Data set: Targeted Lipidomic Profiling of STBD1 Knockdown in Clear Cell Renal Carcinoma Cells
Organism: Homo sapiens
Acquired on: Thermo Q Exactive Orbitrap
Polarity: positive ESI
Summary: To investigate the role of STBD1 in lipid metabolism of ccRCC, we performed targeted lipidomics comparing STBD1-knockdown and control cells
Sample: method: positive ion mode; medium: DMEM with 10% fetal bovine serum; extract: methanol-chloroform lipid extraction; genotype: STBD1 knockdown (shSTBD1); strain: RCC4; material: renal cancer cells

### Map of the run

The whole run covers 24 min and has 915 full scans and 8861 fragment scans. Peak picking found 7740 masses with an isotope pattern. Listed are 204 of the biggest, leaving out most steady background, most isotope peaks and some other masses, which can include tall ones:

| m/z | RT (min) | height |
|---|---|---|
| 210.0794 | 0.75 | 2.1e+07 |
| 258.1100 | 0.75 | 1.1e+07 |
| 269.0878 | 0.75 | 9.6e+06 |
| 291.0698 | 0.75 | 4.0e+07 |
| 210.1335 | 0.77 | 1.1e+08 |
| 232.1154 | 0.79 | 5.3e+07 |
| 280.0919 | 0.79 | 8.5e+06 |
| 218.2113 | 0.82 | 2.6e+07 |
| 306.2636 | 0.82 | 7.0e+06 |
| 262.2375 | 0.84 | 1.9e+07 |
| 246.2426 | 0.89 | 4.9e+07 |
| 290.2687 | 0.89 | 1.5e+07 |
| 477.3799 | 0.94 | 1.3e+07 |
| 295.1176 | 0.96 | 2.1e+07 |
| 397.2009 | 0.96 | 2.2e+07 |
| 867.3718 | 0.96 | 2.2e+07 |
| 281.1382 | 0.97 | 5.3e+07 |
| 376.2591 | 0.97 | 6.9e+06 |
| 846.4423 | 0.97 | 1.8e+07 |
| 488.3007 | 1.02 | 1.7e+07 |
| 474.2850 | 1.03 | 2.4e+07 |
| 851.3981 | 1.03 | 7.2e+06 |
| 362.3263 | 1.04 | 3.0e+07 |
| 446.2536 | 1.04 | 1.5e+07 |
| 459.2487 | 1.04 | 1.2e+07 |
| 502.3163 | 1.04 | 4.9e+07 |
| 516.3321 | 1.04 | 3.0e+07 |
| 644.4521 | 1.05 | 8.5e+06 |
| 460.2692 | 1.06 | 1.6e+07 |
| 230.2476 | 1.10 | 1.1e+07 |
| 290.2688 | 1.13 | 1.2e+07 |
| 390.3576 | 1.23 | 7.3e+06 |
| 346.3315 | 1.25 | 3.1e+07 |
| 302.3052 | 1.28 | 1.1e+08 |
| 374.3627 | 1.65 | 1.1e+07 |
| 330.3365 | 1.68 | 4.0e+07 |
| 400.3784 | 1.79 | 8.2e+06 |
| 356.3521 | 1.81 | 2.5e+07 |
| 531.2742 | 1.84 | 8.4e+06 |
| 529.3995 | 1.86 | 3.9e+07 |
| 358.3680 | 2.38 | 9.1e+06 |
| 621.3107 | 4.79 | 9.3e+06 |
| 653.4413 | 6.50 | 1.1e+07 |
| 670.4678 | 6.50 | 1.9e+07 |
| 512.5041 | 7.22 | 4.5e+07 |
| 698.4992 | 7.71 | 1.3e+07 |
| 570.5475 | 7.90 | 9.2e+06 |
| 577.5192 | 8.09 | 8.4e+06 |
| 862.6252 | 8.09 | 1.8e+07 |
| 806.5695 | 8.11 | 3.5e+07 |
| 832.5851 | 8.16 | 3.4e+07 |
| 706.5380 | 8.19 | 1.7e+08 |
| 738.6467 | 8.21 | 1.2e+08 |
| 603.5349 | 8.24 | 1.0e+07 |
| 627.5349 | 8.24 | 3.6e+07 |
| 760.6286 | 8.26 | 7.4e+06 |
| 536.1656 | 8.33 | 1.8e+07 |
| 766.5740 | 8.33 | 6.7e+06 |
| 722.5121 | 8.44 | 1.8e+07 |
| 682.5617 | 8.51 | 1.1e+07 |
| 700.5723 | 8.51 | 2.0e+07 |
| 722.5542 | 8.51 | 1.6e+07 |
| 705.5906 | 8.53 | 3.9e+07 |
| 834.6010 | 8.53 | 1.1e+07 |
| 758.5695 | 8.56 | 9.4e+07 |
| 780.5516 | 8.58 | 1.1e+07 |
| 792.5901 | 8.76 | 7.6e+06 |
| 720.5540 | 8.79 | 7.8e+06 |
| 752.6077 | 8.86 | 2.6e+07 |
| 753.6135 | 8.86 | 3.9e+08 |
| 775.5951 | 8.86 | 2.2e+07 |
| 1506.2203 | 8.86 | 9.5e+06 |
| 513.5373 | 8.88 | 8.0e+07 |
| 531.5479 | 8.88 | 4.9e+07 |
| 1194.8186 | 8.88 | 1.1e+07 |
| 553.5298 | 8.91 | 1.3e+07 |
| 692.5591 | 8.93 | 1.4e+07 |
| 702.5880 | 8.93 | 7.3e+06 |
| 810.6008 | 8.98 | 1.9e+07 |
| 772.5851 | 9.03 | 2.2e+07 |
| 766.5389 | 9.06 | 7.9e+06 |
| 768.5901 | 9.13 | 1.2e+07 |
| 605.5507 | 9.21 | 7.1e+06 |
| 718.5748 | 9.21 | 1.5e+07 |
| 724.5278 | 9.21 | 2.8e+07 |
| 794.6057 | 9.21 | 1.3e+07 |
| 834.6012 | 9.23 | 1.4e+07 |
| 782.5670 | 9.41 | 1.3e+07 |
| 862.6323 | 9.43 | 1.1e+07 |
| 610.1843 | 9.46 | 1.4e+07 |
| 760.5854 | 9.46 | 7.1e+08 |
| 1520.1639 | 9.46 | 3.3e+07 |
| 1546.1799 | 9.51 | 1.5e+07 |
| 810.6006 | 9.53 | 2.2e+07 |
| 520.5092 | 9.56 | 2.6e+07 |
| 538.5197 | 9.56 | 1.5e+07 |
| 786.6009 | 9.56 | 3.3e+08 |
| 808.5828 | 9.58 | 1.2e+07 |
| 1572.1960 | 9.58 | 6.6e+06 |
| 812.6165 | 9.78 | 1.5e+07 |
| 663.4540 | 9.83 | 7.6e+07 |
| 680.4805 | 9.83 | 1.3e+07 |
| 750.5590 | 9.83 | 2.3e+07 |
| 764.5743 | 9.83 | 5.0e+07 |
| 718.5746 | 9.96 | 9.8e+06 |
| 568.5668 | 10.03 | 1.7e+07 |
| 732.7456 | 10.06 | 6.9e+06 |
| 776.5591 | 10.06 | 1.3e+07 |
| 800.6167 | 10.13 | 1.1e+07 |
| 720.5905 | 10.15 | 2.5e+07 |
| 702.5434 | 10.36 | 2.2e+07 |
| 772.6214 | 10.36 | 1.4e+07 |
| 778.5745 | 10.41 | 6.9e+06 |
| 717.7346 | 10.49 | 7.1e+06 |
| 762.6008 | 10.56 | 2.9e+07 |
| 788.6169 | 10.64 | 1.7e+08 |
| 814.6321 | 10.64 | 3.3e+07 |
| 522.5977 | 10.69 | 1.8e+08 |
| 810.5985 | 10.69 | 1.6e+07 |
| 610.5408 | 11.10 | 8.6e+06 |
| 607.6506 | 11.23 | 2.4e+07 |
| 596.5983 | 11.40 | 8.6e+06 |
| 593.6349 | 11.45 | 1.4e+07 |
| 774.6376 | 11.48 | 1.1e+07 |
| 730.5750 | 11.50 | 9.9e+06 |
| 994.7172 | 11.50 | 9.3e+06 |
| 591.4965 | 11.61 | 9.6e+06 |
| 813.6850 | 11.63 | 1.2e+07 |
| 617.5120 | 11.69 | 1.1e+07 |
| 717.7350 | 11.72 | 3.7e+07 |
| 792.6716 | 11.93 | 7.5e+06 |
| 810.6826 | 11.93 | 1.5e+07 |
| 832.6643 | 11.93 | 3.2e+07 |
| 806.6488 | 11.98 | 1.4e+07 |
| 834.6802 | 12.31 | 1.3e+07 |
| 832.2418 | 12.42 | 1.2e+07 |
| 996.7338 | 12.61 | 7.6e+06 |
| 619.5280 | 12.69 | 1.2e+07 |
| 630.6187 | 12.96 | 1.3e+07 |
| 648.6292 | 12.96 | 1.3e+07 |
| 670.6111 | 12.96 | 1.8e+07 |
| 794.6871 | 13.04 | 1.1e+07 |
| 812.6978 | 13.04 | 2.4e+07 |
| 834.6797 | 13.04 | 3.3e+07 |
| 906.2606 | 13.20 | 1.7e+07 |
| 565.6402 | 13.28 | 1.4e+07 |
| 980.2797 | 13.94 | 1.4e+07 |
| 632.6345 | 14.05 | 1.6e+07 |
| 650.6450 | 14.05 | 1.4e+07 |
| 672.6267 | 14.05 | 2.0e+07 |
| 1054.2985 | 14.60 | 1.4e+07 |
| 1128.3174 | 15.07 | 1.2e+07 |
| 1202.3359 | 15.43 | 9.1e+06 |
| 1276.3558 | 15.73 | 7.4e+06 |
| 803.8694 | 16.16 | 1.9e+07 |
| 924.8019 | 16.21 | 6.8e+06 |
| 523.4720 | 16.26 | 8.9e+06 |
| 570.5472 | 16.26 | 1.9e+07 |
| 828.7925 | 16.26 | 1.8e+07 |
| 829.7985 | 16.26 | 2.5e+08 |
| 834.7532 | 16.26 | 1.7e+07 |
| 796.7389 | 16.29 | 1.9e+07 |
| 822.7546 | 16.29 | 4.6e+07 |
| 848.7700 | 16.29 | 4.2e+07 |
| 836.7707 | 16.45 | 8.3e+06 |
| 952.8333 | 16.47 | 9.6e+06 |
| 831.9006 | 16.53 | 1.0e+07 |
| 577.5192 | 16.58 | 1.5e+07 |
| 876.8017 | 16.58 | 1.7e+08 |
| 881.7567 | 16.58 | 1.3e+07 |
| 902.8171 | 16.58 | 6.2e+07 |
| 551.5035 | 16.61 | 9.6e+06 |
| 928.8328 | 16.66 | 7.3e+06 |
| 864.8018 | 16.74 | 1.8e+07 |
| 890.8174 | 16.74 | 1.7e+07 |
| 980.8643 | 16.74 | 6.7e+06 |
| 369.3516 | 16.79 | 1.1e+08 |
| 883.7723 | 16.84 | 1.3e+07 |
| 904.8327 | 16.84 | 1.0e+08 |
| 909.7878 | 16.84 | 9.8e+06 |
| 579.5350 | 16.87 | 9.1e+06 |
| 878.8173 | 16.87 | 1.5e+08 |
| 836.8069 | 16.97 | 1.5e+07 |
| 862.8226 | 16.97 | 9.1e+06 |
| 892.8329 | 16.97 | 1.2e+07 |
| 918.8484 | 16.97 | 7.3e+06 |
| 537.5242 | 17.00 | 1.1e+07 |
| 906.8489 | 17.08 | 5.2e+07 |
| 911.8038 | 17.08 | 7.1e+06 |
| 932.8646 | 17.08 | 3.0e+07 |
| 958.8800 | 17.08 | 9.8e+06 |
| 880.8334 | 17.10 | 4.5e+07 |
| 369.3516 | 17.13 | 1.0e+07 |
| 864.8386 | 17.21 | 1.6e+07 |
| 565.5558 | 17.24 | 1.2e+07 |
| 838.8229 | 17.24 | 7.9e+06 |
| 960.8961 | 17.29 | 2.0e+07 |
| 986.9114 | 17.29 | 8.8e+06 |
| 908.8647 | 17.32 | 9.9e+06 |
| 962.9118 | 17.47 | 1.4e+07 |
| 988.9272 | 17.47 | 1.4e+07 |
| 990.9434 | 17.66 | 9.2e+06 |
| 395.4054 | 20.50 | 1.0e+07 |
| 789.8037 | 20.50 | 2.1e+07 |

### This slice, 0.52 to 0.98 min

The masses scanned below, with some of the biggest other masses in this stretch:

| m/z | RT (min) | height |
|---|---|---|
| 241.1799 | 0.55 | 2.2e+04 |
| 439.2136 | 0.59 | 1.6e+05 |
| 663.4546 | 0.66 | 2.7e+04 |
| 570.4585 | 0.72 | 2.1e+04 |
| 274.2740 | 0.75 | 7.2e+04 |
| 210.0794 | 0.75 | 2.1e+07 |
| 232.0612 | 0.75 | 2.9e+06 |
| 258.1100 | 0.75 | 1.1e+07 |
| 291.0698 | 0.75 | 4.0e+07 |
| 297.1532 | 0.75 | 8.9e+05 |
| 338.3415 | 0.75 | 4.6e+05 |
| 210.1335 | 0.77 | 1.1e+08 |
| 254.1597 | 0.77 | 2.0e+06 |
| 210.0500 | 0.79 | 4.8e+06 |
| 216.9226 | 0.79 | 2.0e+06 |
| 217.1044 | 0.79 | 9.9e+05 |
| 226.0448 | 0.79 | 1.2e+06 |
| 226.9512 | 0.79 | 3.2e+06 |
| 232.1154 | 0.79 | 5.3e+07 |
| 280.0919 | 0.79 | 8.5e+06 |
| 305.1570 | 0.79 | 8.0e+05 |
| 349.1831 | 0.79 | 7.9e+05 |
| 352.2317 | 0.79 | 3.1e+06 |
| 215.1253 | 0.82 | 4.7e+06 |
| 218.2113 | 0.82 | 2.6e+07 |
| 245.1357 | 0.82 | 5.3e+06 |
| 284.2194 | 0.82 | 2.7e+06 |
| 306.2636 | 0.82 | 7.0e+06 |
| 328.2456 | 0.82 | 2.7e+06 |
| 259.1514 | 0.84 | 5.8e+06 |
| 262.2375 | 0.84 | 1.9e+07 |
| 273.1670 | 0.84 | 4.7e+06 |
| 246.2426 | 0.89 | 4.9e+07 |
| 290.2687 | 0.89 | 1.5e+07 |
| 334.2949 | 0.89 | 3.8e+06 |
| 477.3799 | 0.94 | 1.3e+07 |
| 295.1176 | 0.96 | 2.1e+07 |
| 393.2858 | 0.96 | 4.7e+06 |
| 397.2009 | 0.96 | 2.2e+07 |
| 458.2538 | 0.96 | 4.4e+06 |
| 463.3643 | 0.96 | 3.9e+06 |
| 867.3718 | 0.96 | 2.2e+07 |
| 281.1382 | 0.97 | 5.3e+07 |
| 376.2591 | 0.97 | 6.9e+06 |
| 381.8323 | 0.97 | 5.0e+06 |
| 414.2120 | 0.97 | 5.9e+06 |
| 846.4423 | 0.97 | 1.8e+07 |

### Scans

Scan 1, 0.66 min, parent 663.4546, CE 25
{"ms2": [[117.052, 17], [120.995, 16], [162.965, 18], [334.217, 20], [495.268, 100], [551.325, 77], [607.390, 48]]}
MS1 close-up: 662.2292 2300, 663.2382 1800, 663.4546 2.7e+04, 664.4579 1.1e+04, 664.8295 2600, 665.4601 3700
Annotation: The ion is C42H64O4P+. This scan alone may not settle the call.

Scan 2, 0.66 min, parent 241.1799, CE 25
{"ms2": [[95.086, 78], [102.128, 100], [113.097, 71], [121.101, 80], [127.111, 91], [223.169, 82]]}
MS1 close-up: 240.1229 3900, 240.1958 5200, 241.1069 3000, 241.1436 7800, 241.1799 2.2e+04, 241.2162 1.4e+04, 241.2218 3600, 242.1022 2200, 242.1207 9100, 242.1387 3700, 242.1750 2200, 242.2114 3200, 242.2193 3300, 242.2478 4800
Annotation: The ion is C14H25O3+. This scan alone may not settle the call. The spectrum may be mixed.

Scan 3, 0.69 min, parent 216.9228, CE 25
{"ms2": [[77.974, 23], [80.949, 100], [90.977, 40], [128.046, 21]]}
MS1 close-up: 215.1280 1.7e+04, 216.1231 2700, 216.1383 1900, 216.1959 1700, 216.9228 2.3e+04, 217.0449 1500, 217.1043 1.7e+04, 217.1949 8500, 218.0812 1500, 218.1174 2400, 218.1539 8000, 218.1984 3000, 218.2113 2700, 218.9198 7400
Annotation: Reads as inorganic or metal-containing ion. The spectrum may be mixed.

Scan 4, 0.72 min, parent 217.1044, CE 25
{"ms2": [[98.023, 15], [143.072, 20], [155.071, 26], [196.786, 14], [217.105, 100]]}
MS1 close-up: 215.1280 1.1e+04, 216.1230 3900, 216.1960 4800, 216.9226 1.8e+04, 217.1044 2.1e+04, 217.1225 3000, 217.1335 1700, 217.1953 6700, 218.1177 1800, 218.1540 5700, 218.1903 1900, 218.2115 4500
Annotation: Reads as inorganic or metal-containing ion. This scan alone may not settle the call. The spectrum may be mixed.

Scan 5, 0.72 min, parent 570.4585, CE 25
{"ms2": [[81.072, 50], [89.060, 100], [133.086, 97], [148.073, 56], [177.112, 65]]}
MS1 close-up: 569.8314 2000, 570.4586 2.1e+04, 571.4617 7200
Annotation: Likely formula C29H60O9 ([M+NH4]+, ion C29H64NO9+). This scan alone may not settle the call.
Peak assignments: 89.060 C4H9O2+; 133.086 C6H13O3+

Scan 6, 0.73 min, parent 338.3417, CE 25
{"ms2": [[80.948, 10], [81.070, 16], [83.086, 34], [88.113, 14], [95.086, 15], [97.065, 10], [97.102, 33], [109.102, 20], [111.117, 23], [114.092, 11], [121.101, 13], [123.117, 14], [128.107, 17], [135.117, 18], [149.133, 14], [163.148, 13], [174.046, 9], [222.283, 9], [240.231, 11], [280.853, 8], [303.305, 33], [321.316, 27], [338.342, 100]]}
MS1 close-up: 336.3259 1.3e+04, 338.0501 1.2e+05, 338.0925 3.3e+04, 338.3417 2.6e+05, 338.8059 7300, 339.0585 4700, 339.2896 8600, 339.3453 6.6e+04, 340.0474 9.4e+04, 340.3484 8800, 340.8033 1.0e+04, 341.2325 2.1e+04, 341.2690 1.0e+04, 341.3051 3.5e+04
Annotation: [M+H]+ of FA 22:1 amide, C22H43NO.
Peak assignments: 81.070 C6H9+; 83.086 C6H11+; 88.113 C5H14N+; 95.086 C7H11+; 97.065 C6H9O+; 97.102 C7H13+; 109.102 C8H13+; 111.117 C8H15+; 114.092 C6H12NO+; 121.101 C9H13+; 123.117 C9H15+; 128.107 C7H14NO+; 135.117 C10H15+; 149.133 C11H17+; 163.148 C12H19+; 338.342 precursor

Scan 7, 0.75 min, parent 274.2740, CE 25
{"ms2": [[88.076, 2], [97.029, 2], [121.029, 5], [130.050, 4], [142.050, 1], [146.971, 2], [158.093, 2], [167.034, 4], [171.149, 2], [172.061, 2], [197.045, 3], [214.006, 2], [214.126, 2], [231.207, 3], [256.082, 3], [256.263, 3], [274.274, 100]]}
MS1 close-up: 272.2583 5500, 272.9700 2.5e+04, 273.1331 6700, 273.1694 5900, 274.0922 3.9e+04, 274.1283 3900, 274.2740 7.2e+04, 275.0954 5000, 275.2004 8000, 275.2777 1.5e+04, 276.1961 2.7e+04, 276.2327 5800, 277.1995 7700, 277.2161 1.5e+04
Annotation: Ion formula probably C16H36NO2+. This scan alone may not settle the call.

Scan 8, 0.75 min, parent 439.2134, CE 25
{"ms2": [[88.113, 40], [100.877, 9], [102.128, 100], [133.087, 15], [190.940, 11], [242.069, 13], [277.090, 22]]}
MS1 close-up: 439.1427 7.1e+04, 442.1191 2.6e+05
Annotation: By mass alone: 133.087 C6H13O3+, 102.128 C6H16N+, 88.113 C5H14N+.

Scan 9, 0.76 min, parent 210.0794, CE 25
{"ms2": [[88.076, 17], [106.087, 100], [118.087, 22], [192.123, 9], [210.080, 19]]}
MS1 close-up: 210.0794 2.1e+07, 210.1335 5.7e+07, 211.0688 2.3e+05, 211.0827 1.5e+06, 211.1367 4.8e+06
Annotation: Ion formula probably C7H16NO4S+. The spectrum may be mixed.
Peak assignments: 88.076 C4H10NO+ loss of C3H6O3S; 106.087 C4H12NO2+ loss of C3H4O2S; 118.087 C5H12NO2+ loss of C2H4O2S; 210.080 precursor
Structure candidates, most likely first: 3-[bis(2-hydroxyethyl)amino]propane-1-sulfonic acid, O=S(=O)(O)CCCN(CCO)CCO as [M+H-H2O]+: 0.25; 2-[bis(2-hydroxyethyl)amino]-3-sulfanylpropanoic acid, O=C(O)C(CS)N(CCO)CCO as [M+H]+: 0.09; not listed: 0.66

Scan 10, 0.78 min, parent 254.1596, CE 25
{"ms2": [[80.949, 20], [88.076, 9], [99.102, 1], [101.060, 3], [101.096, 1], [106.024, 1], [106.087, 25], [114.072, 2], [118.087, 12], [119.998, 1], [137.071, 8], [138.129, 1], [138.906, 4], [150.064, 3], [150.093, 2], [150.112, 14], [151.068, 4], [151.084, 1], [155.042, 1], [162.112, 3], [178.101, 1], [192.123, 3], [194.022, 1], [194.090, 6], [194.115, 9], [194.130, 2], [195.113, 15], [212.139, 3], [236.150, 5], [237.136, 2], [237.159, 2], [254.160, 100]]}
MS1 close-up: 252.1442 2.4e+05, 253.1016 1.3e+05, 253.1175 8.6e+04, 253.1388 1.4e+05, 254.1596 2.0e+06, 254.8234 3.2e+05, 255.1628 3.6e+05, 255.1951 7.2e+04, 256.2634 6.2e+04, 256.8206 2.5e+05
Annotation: Precursor loses H2O to 236.150. By mass alone: 118.087 C5H12NO2+, 106.087 C4H12NO2+, 88.076 C4H10NO+.

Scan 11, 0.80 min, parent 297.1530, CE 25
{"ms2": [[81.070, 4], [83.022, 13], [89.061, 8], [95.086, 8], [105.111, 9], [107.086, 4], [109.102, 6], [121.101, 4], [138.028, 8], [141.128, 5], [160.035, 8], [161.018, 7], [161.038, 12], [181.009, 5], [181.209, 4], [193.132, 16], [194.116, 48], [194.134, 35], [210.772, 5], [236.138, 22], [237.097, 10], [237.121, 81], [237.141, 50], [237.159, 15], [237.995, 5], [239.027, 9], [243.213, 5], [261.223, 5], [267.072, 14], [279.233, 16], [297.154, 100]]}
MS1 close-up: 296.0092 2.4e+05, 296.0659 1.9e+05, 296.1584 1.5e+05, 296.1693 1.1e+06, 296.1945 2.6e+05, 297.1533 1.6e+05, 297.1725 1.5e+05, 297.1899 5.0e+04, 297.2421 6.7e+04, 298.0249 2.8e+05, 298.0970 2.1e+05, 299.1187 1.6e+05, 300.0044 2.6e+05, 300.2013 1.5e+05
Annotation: By mass alone: 141.128 C9H17O+, 121.101 C9H13+, 109.102 C8H13+, 107.086 C8H11+, 95.086 C7H11+, 89.061 C4H9O2+, 81.070 C6H9+. The spectrum may be mixed.

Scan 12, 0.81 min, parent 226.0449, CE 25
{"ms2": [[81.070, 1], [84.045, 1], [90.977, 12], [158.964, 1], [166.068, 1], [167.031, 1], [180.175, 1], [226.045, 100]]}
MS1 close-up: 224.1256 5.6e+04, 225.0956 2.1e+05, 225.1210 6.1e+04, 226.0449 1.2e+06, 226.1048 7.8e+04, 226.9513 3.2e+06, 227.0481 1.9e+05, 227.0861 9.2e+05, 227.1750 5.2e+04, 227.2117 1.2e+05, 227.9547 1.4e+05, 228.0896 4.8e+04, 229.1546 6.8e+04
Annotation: Reads as inorganic or metal-containing ion.

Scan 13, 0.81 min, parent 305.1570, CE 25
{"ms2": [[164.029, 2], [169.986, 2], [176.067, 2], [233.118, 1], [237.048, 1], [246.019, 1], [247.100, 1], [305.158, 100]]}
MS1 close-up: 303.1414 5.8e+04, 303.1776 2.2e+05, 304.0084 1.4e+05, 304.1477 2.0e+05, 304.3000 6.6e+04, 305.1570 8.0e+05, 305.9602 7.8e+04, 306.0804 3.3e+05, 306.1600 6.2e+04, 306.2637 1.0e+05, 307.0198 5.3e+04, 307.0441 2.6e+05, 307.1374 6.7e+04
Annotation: The ion is C12H26NaO7+. This ion alone may not settle the call.

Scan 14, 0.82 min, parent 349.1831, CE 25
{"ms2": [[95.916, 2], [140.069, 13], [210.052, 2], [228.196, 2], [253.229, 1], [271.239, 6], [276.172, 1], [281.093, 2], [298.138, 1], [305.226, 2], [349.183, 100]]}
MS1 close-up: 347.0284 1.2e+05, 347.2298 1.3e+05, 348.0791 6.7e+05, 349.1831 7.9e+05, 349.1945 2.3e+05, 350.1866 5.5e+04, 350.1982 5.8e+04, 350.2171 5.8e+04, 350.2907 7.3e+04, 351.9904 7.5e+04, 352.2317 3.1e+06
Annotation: The ion is C14H30NaO8+. This ion alone may not settle the call.

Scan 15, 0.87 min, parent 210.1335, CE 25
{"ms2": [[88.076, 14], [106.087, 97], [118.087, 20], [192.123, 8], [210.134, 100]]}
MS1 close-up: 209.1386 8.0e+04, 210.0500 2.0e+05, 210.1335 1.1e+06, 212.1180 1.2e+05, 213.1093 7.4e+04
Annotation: Tentatively bis-tris, OCCN(CCO)C(CO)(CO)CO (C8H19NO5, [M+H]+).
Peak assignments: 88.076 C4H10NO+ loss of C4H10O4; 106.087 C4H12NO2+ loss of C4H8O3; 118.087 C5H12NO2+ loss of C3H8O3; 192.123 C8H18NO4+ loss of H2O; 210.134 precursor
Structure candidates for C8H19NO5 [M+H]+, most likely first: bis-tris, OCCN(CCO)C(CO)(CO)CO: 0.66; not listed: 0.34

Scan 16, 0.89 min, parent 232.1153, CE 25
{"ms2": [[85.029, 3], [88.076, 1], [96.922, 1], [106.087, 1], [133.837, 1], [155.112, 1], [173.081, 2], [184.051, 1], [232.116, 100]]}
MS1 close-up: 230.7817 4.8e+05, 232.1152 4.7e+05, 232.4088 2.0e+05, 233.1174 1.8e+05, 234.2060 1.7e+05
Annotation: Comes out with scan 15, and together they fit one molecule, C8H19NO5, as [M+H]+ there and [M+Na]+ here. Going by this scan only: By mass alone: 106.087 C4H12NO2+, 88.076 C4H10NO+.

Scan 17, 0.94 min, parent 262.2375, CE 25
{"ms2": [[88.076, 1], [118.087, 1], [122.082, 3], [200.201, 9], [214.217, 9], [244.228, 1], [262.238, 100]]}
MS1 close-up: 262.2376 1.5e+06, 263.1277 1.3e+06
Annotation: Tentatively 2-[2-(2-hydroxyethoxy)ethyl-octylamino]ethanol, CCCCCCCCN(CCO)CCOCCO (C14H31NO3, [M+H]+). This scan alone may not settle the call.
Peak assignments: 88.076 C4H10NO+ loss of C10H22O2; 118.087 C5H12NO2+ loss of C9H20O; 122.082 C4H12NO3+ loss of C10H20; 200.201 C12H26NO+ loss of C2H6O2; 214.217 C13H28NO+ loss of CH4O2; 244.228 C14H30NO2+ loss of H2O; 262.238 precursor
Structure candidates for C14H31NO3 [M+H]+, most likely first: 2-[2-(2-hydroxyethoxy)ethyl-octylamino]ethanol, CCCCCCCCN(CCO)CCOCCO: 0.64; not listed: 0.36

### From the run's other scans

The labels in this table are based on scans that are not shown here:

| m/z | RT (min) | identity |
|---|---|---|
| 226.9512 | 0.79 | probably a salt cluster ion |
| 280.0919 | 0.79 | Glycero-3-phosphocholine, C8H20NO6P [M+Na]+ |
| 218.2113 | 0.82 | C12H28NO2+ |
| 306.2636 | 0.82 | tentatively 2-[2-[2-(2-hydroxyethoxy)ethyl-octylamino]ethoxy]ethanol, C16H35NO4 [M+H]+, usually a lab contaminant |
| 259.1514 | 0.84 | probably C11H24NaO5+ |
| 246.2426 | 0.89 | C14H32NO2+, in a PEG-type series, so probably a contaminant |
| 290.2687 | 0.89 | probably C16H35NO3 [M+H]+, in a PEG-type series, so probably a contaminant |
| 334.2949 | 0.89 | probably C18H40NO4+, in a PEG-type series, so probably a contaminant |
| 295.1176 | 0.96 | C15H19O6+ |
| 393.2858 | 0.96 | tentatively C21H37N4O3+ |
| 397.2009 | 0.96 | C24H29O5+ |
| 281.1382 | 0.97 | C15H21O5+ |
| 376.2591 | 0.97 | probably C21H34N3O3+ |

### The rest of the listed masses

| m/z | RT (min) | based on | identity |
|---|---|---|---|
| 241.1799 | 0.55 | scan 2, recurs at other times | probably C14H25O3+ (the spectrum may be mixed) (perhaps background, or a peak's tail) |
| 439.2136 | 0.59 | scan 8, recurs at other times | unlabelled (perhaps background, or a peak's tail) |
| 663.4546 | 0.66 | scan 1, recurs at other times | probably C42H64O4P+ (perhaps background, or a peak's tail) |
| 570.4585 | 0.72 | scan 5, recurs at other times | probably C29H60O9 [M+NH4]+ (perhaps background, or a peak's tail) |
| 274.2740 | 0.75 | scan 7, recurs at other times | tentatively C16H36NO2+ (perhaps background, or a peak's tail) |
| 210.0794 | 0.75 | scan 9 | tentatively C7H16NO4S+ (the spectrum may be mixed) |
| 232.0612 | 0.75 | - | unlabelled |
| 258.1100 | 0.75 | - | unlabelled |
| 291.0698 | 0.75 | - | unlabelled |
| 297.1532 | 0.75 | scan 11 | unlabelled |
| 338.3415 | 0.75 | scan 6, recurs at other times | FA 22:1 amide, C22H43NO [M+H]+, usually a lab contaminant (perhaps background, or a peak's tail) |
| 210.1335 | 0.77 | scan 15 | tentatively bis-tris, C8H19NO5 [M+H]+, usually a lab contaminant |
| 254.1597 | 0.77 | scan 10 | unlabelled |
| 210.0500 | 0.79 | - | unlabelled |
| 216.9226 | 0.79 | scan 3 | probably an inorganic or metal-containing ion |
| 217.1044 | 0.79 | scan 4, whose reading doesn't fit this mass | likely a PEG-type polymer or detergent, one of a series with steps of C2H4O |
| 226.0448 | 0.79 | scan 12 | probably an inorganic or metal-containing ion |
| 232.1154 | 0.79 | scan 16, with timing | probably [M+Na]+ of the molecule that gives 210.1335 (tentatively bis-tris), usually a lab contaminant |
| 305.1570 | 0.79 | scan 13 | probably C12H26NaO7+, in a PEG-type series, so probably a contaminant |
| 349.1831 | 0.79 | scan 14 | probably C14H30NaO8+, in a PEG-type series, so probably a contaminant |
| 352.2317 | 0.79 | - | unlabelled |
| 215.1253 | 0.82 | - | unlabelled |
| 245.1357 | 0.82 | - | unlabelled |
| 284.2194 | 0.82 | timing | probably [M+Na]+ of the molecule that gives 262.2375 (C14H31NO3), usually a lab contaminant |
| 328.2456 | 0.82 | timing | probably [M+Na]+ of the molecule that gives 306.2636 (C16H35NO4), usually a lab contaminant |
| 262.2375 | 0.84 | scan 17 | tentatively 2-[2-(2-hydroxyethoxy)ethyl-octylamino]ethanol, C14H31NO3 [M+H]+, usually a lab contaminant |
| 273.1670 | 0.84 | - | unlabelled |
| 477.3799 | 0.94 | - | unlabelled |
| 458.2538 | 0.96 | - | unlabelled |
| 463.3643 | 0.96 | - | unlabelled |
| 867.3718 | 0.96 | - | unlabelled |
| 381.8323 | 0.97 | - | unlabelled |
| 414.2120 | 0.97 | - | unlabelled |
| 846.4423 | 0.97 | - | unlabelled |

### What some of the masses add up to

- At 0.77 min, 2 masses probably come from one molecule, tentatively bis-tris (C8H19NO5), usually a lab contaminant: 210.1335 [M+H]+ and 232.1154 [M+Na]+.
- At 0.82 min, 2 masses probably come from one molecule, tentatively 2-[2-[2-(2-hydroxyethoxy)ethyl-octylamino]ethoxy]ethanol (C16H35NO4), usually a lab contaminant: 306.2636 [M+H]+ and 328.2456 [M+Na]+.
- At 0.84 min, 2 masses probably come from one molecule, tentatively 2-[2-(2-hydroxyethoxy)ethyl-octylamino]ethanol (C14H31NO3), usually a lab contaminant: 262.2375 [M+H]+ and 284.2194 [M+Na]+.